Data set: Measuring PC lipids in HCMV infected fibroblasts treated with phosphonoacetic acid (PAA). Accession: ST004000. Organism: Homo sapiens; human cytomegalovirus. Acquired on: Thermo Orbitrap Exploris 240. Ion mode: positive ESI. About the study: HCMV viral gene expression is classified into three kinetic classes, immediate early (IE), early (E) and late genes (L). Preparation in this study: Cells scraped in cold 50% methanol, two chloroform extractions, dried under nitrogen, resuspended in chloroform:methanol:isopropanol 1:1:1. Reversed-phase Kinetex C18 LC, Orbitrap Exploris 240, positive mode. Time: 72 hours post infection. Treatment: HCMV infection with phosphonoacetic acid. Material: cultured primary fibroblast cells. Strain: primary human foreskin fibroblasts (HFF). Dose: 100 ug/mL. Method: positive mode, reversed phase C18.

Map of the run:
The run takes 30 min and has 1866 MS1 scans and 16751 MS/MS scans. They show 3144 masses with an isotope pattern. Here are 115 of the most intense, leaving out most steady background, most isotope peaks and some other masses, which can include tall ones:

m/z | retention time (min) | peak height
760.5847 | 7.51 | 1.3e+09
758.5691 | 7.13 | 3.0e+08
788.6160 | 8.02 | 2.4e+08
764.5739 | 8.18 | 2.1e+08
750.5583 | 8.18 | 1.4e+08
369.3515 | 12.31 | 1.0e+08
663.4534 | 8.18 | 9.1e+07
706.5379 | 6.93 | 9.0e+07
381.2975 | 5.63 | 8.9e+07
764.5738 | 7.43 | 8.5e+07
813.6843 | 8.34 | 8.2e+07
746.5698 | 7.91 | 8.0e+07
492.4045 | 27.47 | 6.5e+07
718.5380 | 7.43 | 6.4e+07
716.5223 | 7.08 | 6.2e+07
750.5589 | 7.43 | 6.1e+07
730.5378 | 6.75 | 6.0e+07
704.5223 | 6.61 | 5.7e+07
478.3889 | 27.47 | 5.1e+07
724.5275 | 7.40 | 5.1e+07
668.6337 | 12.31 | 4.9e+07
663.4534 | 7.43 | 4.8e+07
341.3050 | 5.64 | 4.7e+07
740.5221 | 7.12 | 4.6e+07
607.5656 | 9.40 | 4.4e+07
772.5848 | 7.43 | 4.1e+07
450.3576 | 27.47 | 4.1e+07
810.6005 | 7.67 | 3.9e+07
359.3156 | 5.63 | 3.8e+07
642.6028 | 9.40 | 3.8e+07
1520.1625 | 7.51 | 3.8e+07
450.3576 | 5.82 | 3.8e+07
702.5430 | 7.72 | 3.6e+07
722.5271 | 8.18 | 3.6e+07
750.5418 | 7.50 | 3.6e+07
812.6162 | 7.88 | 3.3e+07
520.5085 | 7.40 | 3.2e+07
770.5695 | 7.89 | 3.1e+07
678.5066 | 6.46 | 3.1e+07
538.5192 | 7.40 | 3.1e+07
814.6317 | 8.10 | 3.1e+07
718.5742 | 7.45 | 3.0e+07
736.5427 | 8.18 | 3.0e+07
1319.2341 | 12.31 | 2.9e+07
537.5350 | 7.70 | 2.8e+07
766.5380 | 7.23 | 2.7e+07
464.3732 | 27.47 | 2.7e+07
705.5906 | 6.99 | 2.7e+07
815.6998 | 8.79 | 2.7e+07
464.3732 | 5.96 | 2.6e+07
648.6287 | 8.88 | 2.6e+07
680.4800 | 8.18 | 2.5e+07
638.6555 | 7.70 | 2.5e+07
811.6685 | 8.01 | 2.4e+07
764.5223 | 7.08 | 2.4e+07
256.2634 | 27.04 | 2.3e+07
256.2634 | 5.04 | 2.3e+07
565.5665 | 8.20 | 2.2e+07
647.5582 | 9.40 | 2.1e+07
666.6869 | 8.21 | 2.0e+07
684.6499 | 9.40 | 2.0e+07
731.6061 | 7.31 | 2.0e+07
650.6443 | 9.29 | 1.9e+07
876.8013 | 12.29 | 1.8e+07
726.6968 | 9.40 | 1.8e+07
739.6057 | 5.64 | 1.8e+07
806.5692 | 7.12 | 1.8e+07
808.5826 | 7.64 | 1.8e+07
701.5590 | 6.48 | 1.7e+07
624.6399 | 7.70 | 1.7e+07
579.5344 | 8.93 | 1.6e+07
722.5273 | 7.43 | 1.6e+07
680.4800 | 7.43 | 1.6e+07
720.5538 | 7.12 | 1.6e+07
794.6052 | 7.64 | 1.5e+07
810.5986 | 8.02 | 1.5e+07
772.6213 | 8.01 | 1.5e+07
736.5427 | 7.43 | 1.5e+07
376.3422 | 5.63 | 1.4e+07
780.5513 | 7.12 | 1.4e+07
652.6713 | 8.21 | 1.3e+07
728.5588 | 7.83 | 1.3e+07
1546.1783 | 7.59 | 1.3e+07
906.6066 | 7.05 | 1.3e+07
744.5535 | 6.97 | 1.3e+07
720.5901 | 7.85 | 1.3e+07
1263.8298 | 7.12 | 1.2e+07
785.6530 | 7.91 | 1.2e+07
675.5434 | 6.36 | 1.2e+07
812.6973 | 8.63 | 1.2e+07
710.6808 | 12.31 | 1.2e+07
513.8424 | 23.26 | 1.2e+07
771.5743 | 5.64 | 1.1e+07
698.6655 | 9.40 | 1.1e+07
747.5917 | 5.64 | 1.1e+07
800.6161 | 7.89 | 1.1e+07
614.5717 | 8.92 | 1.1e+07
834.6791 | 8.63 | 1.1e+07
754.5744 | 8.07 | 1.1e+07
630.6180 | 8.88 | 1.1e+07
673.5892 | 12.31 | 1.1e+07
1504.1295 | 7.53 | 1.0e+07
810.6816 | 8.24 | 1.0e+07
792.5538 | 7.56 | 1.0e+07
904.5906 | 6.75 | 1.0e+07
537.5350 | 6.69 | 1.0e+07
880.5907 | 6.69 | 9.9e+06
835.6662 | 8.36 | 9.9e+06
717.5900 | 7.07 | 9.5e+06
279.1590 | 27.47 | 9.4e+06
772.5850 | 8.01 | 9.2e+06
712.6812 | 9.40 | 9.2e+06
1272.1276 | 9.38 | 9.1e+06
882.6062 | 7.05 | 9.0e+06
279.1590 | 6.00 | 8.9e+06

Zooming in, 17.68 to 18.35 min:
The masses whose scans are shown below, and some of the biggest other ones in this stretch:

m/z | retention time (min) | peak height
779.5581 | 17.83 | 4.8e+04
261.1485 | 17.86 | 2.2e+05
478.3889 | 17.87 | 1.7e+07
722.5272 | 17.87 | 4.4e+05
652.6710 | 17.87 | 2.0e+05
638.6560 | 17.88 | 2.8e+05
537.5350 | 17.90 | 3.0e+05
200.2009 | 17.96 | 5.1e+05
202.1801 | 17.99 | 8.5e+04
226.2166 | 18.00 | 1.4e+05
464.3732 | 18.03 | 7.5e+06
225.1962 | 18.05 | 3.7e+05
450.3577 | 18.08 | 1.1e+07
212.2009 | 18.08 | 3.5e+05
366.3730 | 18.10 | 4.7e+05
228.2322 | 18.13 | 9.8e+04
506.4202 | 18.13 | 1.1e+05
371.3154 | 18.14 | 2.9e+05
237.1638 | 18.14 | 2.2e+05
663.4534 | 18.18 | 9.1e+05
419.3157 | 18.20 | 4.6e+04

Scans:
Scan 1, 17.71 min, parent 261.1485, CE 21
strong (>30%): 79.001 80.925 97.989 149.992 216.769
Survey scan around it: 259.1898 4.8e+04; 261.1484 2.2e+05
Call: Ion formula C16H21O3+; adduct and structure open. This ion alone may not settle the call.

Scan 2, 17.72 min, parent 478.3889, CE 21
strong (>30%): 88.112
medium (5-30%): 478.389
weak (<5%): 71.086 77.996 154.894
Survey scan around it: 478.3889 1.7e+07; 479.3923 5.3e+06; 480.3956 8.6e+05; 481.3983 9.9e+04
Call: Ion formula C29H52NO4+; adduct and structure open. Estimated probability 0.91. Likely class: Steroids and steroid derivatives.

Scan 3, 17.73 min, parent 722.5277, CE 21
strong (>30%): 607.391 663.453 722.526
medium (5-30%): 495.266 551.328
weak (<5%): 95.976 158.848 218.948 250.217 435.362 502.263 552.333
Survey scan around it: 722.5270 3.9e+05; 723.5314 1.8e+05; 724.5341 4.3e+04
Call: Losses from the precursor: C3H9N to 663.453. Formula candidates: C45H73NO4P+ 0.20. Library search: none.

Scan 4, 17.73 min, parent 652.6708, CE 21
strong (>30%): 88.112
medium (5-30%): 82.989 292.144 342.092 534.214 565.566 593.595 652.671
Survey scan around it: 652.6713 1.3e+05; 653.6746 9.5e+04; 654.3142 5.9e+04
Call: Formula candidates: C41H86N3O2+ 0.27. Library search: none.

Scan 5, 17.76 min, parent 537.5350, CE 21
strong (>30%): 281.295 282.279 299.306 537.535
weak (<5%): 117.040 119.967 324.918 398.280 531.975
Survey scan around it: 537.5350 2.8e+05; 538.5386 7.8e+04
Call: Assigned product ions: 299.306 C18H39N2O+, 282.279 C18H36NO+, 281.295 C18H37N2+. [M+H]+ of C34H68N2O2; probably N-[2-(hexadecanoylamino)ethyl]hexadecanamide, CCCCCCCCCCCCCCCC(=O)NCCNC(=O)CCCCCCCCCCCCCCC or a near isomer. Estimated probability 0.71. Likely class: Fatty Acyls.

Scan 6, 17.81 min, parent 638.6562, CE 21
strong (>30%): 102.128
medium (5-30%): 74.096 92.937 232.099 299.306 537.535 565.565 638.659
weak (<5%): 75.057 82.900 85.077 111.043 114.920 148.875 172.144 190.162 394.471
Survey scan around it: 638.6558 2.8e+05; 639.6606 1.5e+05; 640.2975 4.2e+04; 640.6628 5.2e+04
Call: Formula candidates: C40H84N3O2+ 0.30. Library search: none.

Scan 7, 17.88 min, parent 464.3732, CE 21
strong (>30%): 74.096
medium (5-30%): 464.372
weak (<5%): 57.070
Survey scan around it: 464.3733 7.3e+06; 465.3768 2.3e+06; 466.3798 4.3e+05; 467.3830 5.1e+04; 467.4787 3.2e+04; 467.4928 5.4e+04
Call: Tentative composition C28H50NO4+. Estimated probability 0.78.

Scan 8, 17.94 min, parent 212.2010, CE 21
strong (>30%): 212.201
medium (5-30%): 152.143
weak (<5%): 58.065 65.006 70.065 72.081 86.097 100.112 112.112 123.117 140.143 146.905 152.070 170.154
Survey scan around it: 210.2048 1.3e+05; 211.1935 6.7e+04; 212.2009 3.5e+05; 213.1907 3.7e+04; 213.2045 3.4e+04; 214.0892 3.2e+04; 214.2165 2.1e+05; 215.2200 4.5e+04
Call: Fragment formulas: 152.143 C10H18N+, 112.112 C7H14N+. Ion formula C13H26NO+; adduct and structure open. Estimated probability 0.99.

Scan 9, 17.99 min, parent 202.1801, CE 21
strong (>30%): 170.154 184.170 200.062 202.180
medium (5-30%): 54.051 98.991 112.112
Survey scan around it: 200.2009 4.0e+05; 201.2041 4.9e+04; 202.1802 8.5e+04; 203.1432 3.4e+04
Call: Ion C11H24NO2+, likely [M+H]+ of C11H23NO2; structure open. Estimated probability 0.94.
Possible structures for C11H23NO2 [M+H]+ (probability): 11-aminoundecanoicacid, NCCCCCCCCCCC(=O)O, p=0.11; none of these, p=0.89

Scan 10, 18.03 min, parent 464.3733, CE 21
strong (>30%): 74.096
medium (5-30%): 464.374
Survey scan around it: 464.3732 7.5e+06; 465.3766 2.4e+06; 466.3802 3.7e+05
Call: Tentative composition C28H50NO4+. Estimated probability 0.78.

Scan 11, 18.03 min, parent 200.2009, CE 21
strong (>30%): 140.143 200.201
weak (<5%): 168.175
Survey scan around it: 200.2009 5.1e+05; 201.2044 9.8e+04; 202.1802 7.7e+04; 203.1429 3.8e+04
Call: Ion C12H26NO+, likely [M+H]+ of C12H25NO; structure open. Estimated probability 0.98.

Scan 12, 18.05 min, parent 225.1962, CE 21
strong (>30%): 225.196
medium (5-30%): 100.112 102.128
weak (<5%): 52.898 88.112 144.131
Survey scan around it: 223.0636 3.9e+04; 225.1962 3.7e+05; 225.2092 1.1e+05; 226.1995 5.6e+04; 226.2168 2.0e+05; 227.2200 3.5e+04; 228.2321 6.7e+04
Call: Peaks explained: 102.128 C6H16N+, 100.112 C6H14N+, 88.112 C5H14N+. C13H24N2O, seen as [M+H]+; assigned to Dicyclohexylurea, O=C(NC1CCCCC1)NC1CCCCC1. Estimated probability 0.92.
Possible structures for C13H24N2O [M+H]+ (probability): Dicyclohexylurea, O=C(NC1CCCCC1)NC1CCCCC1, p=0.92; none of these, p=0.08

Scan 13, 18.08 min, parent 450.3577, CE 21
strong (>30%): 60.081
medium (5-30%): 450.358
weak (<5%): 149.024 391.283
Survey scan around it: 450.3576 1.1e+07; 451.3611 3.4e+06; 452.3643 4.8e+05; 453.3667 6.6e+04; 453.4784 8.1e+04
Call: Assigned product ions: 391.283 C24H39O4+, 60.081 C3H10N+. Ion formula C27H48NO4+; adduct and structure open. Estimated probability 0.97.

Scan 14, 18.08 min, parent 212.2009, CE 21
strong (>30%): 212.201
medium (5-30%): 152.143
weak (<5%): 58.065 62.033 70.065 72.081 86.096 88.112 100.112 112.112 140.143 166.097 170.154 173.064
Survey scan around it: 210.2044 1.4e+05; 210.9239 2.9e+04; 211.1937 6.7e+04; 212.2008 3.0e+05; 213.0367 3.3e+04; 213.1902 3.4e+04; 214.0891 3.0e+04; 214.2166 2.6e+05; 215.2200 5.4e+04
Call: Assigned ions: 152.143 C10H18N+, 140.143 C9H18N+, 112.112 C7H14N+, 86.096 C5H12N+, 72.081 C4H10N+, 70.065 C4H8N+. Ion formula C13H26NO+; adduct and structure open. Estimated probability 0.99.

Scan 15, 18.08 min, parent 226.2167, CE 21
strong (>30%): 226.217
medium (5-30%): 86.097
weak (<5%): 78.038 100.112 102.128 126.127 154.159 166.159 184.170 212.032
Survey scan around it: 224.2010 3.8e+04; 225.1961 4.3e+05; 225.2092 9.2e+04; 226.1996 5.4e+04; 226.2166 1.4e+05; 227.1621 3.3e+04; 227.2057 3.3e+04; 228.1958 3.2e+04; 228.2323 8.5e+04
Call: Fragments: 184.170 C11H22NO+, 126.127 C8H16N+, 86.097 C5H12N+. Tentative composition C14H28NO+. Estimated probability 0.84.

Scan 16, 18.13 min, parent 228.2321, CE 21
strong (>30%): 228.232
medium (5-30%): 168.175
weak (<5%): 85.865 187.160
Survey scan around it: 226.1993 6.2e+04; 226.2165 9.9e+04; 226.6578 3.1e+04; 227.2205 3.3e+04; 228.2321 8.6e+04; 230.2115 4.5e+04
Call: Ion formula C14H30NO+; adduct and structure open. Estimated probability 0.93.

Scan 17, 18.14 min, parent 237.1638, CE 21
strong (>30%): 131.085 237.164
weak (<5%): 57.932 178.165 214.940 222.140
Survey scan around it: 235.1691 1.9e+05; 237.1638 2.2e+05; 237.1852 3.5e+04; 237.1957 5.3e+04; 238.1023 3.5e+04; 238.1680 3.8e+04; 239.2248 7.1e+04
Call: Ion formula C18H21+; adduct and structure open. Estimated probability 0.93.

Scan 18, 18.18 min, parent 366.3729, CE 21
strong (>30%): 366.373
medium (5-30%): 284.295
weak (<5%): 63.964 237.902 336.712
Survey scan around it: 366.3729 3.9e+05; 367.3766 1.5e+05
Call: Ion formula C24H48NO+; adduct and structure open. Estimated probability 0.94.
Possible structures for C24H47NO [M+H]+ (probability): N-cyclohexyloctadecanamide, CCCCCCCCCCCCCCCCCC(=O)NC1CCCCC1, p=0.14; none of these, p=0.86

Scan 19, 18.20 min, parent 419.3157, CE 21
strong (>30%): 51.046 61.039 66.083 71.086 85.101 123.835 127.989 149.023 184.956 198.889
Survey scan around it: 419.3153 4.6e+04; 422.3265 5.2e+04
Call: [M+H]+ of C26H42O4; best candidate, uncertain: Maxacalcitol, C=C1C(=CC=C2CCCC3(C)C2CCC3C(C)OCCC(C)(C)O)CC(O)CC1O. Much of the strong signal is not assigned to this ion.

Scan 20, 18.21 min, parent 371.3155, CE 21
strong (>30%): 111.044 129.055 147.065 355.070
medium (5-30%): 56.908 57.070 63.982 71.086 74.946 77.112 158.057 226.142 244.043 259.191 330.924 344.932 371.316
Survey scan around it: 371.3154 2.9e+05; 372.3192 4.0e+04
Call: Peaks explained: 147.065 C6H11O4+, 129.055 C6H9O3+, 111.044 C6H7O2+, 71.086 C5H11+. [M+H]+ of C22H42O4. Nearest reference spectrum Di(2-ethylhexyl) adipate, CCCCC(CC)COC(=O)CCCCC(=O)OCC(CC)CCCC; the fit is partial, so an isomer is as likely.

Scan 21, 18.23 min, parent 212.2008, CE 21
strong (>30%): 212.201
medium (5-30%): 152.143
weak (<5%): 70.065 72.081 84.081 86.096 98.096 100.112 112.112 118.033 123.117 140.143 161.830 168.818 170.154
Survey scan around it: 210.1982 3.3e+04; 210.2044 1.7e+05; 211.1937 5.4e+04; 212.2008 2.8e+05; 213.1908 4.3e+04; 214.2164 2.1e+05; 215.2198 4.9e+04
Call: Ion formula C13H26NO+; adduct and structure open. Estimated probability 0.99.

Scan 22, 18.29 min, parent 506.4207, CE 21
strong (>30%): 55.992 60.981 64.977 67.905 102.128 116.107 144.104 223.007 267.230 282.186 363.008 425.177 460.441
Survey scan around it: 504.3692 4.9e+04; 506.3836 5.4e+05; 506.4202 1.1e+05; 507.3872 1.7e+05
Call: Peaks explained: 116.107 C6H14NO+, 102.128 C6H16N+. Tentative composition C31H56NO4+. Much of the strong signal is not assigned to this ion. The spectrum may be mixed.

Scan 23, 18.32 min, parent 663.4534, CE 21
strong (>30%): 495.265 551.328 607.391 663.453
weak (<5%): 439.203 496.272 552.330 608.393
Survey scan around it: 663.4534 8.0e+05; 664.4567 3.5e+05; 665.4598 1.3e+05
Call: Losses: C4H8 (butene) to 607.391. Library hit: Tris(2,4-di-tert-butylphenyl)phosphate; C42H63O4P; [M+H]+; CC(C)(C)c1ccc(OP(=O)(Oc2ccc(C(C)(C)C)cc2C(C)(C)C)Oc2ccc(C(C)(C)C)cc2C(C)(C)C)c(C(C)(C)C)c1.

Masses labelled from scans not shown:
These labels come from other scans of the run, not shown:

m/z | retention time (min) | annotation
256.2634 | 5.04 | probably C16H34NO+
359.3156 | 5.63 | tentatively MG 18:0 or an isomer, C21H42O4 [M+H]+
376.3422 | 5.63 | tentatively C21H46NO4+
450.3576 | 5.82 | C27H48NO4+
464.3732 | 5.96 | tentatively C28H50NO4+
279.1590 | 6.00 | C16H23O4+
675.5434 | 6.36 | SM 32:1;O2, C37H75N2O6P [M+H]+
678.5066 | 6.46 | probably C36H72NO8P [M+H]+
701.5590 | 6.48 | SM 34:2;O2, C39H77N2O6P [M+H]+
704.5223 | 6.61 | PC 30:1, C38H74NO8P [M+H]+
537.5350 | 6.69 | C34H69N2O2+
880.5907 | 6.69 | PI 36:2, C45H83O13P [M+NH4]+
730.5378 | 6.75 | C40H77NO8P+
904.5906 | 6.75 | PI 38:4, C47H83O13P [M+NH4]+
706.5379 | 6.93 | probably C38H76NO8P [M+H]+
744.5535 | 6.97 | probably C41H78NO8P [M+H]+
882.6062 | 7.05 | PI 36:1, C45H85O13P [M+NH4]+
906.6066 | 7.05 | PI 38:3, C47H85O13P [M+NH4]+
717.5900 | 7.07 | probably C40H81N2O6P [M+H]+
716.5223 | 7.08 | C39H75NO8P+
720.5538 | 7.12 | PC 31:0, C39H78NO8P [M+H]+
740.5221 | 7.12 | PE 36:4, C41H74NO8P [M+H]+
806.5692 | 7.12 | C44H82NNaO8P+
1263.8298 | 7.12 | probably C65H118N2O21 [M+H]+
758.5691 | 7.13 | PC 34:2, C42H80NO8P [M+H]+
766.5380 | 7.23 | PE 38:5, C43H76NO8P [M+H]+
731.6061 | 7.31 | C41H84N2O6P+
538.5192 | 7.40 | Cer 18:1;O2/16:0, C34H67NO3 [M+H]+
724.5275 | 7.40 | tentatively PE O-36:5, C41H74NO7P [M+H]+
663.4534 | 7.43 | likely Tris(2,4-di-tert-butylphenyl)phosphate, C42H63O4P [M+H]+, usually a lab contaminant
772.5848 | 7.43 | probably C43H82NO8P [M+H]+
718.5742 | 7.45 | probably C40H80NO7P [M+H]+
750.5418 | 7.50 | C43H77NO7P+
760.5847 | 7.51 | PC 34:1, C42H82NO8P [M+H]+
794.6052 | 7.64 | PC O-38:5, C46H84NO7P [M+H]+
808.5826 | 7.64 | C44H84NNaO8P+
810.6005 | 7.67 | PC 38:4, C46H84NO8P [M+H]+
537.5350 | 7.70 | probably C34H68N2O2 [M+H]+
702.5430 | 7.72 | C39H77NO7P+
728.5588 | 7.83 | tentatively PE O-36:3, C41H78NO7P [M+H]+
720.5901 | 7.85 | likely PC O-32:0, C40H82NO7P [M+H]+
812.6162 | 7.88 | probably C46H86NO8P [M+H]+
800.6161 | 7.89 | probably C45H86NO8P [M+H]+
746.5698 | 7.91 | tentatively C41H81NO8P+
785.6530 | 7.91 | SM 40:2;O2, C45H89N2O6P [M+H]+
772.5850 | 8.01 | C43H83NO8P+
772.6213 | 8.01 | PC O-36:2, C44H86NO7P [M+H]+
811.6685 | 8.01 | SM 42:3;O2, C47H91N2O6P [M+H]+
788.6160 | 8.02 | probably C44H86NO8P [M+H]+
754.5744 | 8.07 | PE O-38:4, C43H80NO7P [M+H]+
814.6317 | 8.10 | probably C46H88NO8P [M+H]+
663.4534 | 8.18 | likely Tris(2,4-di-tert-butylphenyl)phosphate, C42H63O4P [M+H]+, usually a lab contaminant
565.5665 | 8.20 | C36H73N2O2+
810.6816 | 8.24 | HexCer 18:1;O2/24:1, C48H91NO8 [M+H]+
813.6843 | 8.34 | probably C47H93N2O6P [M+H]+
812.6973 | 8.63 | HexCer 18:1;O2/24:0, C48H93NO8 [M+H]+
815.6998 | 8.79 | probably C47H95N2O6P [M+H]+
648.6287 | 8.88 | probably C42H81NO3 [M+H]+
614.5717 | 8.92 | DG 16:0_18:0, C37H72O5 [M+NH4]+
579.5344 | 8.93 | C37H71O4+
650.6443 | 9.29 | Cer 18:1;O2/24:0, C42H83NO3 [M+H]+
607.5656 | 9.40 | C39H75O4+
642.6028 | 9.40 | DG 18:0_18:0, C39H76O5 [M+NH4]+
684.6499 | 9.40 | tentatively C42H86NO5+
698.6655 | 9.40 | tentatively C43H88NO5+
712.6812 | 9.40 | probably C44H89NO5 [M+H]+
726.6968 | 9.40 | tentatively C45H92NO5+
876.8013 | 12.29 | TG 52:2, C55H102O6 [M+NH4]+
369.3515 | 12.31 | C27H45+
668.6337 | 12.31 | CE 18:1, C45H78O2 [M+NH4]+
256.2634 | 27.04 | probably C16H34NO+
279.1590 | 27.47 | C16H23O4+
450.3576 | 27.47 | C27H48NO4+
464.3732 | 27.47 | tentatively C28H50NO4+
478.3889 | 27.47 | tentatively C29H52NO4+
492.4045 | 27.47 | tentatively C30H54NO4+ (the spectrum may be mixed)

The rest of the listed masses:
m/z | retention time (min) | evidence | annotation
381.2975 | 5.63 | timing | probably [M+Na]+ of the molecule that gives 359.3156 (tentatively MG 18:0 or an isomer)
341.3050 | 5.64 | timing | probably [M+H-H2O]+ of the molecule that gives 359.3156 (tentatively MG 18:0 or an isomer)
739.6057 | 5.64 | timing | probably [2M+Na]+ of the molecule that gives 359.3156 (tentatively MG 18:0 or an isomer)
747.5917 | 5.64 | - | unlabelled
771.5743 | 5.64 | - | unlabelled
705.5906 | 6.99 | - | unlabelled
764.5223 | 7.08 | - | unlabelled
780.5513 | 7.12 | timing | probably [M+Na]+ of the molecule that gives 758.5691 (PC 34:2)
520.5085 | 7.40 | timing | probably [M+H-H2O]+ of the molecule that gives 538.5192 (Cer 18:1;O2/16:0)
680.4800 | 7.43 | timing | probably [M+NH4]+ of the molecule that gives 663.4534 (likely Tris(2,4-di-tert-butylphenyl)phosphate), usually a lab contaminant
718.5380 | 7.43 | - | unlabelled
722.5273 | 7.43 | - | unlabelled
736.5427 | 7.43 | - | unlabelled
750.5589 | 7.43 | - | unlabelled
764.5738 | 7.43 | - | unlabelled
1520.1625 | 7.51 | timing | probably [2M+H]+ of the molecule that gives 760.5847 (PC 34:1)
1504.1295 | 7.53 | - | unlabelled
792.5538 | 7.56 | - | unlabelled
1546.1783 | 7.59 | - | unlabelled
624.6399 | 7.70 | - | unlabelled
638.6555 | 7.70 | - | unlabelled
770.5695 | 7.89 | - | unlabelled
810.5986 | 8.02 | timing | probably [M+Na]+ of the molecule that gives 788.6160 (C44H86NO8P)
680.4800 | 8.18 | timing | probably [M+NH4]+ of the molecule that gives 663.4534 (likely Tris(2,4-di-tert-butylphenyl)phosphate), usually a lab contaminant
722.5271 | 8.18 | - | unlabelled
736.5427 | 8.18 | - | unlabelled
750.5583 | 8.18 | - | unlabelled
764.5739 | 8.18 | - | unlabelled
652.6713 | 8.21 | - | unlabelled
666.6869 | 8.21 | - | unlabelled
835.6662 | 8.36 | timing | probably [M+Na]+ of the molecule that gives 813.6843 (C47H93N2O6P)
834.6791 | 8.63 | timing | probably [M+Na]+ of the molecule that gives 812.6973 (HexCer 18:1;O2/24:0)
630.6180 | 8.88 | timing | probably [M+H-H2O]+ of the molecule that gives 648.6287 (C42H81NO3)
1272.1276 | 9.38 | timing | probably [2M+Na]+ of the molecule that gives 642.6028 (DG 18:0_18:0)
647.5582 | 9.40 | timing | probably [M+Na]+ of the molecule that gives 642.6028 (DG 18:0_18:0)
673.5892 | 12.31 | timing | probably [M+Na]+ of the molecule that gives 668.6337 (CE 18:1)
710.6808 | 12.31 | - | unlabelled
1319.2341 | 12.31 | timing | probably [2M+NH4]+ of the molecule that gives 668.6337 (CE 18:1)
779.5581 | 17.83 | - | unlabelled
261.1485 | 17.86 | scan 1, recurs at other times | probably C16H21O3+ (perhaps background, or a peak's tail)
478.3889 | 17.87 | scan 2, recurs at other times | C29H52NO4+ (perhaps background, or a peak's tail)
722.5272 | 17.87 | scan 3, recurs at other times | unlabelled (perhaps background, or a peak's tail)
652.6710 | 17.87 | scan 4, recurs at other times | unlabelled (perhaps background, or a peak's tail)
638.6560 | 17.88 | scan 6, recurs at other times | unlabelled (perhaps background, or a peak's tail)
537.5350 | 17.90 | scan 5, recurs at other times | likely N-[2-(hexadecanoylamino)ethyl]hexadecanamide or an isomer, C34H68N2O2 [M+H]+, usually a lab contaminant (perhaps background, or a peak's tail)
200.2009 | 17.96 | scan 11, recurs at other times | probably C12H25NO [M+H]+ (perhaps background, or a peak's tail)
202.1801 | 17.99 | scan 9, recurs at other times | probably C11H23NO2 [M+H]+ (perhaps background, or a peak's tail)
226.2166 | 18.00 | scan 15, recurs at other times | tentatively C14H28NO+ (perhaps background, or a peak's tail)
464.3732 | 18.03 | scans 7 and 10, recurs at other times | tentatively C28H50NO4+ (perhaps background, or a peak's tail)
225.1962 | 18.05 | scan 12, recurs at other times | Dicyclohexylurea, C13H24N2O [M+H]+, usually a lab contaminant (perhaps background, or a peak's tail)
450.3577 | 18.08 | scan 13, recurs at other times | C27H48NO4+ (perhaps background, or a peak's tail)
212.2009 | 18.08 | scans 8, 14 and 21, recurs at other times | C13H26NO+ (perhaps background, or a peak's tail)
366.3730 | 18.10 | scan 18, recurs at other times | C24H48NO+ (perhaps background, or a peak's tail)
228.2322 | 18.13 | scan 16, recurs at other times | C14H30NO+ (perhaps background, or a peak's tail)
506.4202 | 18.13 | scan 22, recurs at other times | tentatively C31H56NO4+ (the spectrum may be mixed) (perhaps background, or a peak's tail)
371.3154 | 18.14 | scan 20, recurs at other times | tentatively Di(2-ethylhexyl) adipate or an isomer, C22H42O4 [M+H]+, usually a lab contaminant (perhaps background, or a peak's tail)
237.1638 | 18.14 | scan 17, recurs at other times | C18H21+ (perhaps background, or a peak's tail)
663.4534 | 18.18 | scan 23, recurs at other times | putatively Tris(2,4-di-tert-butylphenyl)phosphate, C42H63O4P [M+H]+, usually a lab contaminant (perhaps background, or a peak's tail)
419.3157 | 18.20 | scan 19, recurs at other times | tentatively Maxacalcitol, C26H42O4 [M+H]+ (the spectrum may be mixed) (perhaps background, or a peak's tail)
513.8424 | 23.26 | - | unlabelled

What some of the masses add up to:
- At 5.63 min, 4 masses probably come from one molecule, tentatively MG 18:0 or an isomer (C21H42O4): 359.3156 [M+H]+, 381.2975 [M+Na]+, 341.3050 [M+H-H2O]+ and 739.6057 [2M+Na]+.
- At 7.13 min, 2 masses probably come from one molecule, PC 34:2 (C42H80NO8P): 758.5691 [M+H]+ and 780.5513 [M+Na]+.
- At 7.40 min, 2 masses probably come from one molecule, Cer 18:1;O2/16:0 (C34H67NO3): 538.5192 [M+H]+ and 520.5085 [M+H-H2O]+.
- At 7.43 min, 2 masses probably come from one molecule, likely Tris(2,4-di-tert-butylphenyl)phosphate (C42H63O4P), usually a lab contaminant: 663.4534 [M+H]+ and 680.4800 [M+NH4]+.
- At 7.51 min, 2 masses probably come from one molecule, PC 34:1 (C42H82NO8P): 760.5847 [M+H]+ and 1520.1625 [2M+H]+.
- At 8.02 min, 2 masses probably come from one molecule, C44H86NO8P: 788.6160 [M+H]+ and 810.5986 [M+Na]+.
- At 8.18 min, 2 masses probably come from one molecule, likely Tris(2,4-di-tert-butylphenyl)phosphate (C42H63O4P), usually a lab contaminant: 663.4534 [M+H]+ and 680.4800 [M+NH4]+.
- At 8.34 min, 2 masses probably come from one molecule, C47H93N2O6P: 813.6843 [M+H]+ and 835.6662 [M+Na]+.
- At 8.63 min, 2 masses probably come from one molecule, HexCer 18:1;O2/24:0 (C48H93NO8): 812.6973 [M+H]+ and 834.6791 [M+Na]+.
- At 8.88 min, 2 masses probably come from one molecule, C42H81NO3: 648.6287 [M+H]+ and 630.6180 [M+H-H2O]+.
- At 9.40 min, 3 masses probably come from one molecule, DG 18:0_18:0 (C39H76O5): 642.6028 [M+NH4]+, 647.5582 [M+Na]+ and 1272.1276 [2M+Na]+.
- At 12.31 min, 3 masses probably come from one molecule, CE 18:1 (C45H78O2): 668.6337 [M+NH4]+, 673.5892 [M+Na]+ and 1319.2341 [2M+NH4]+.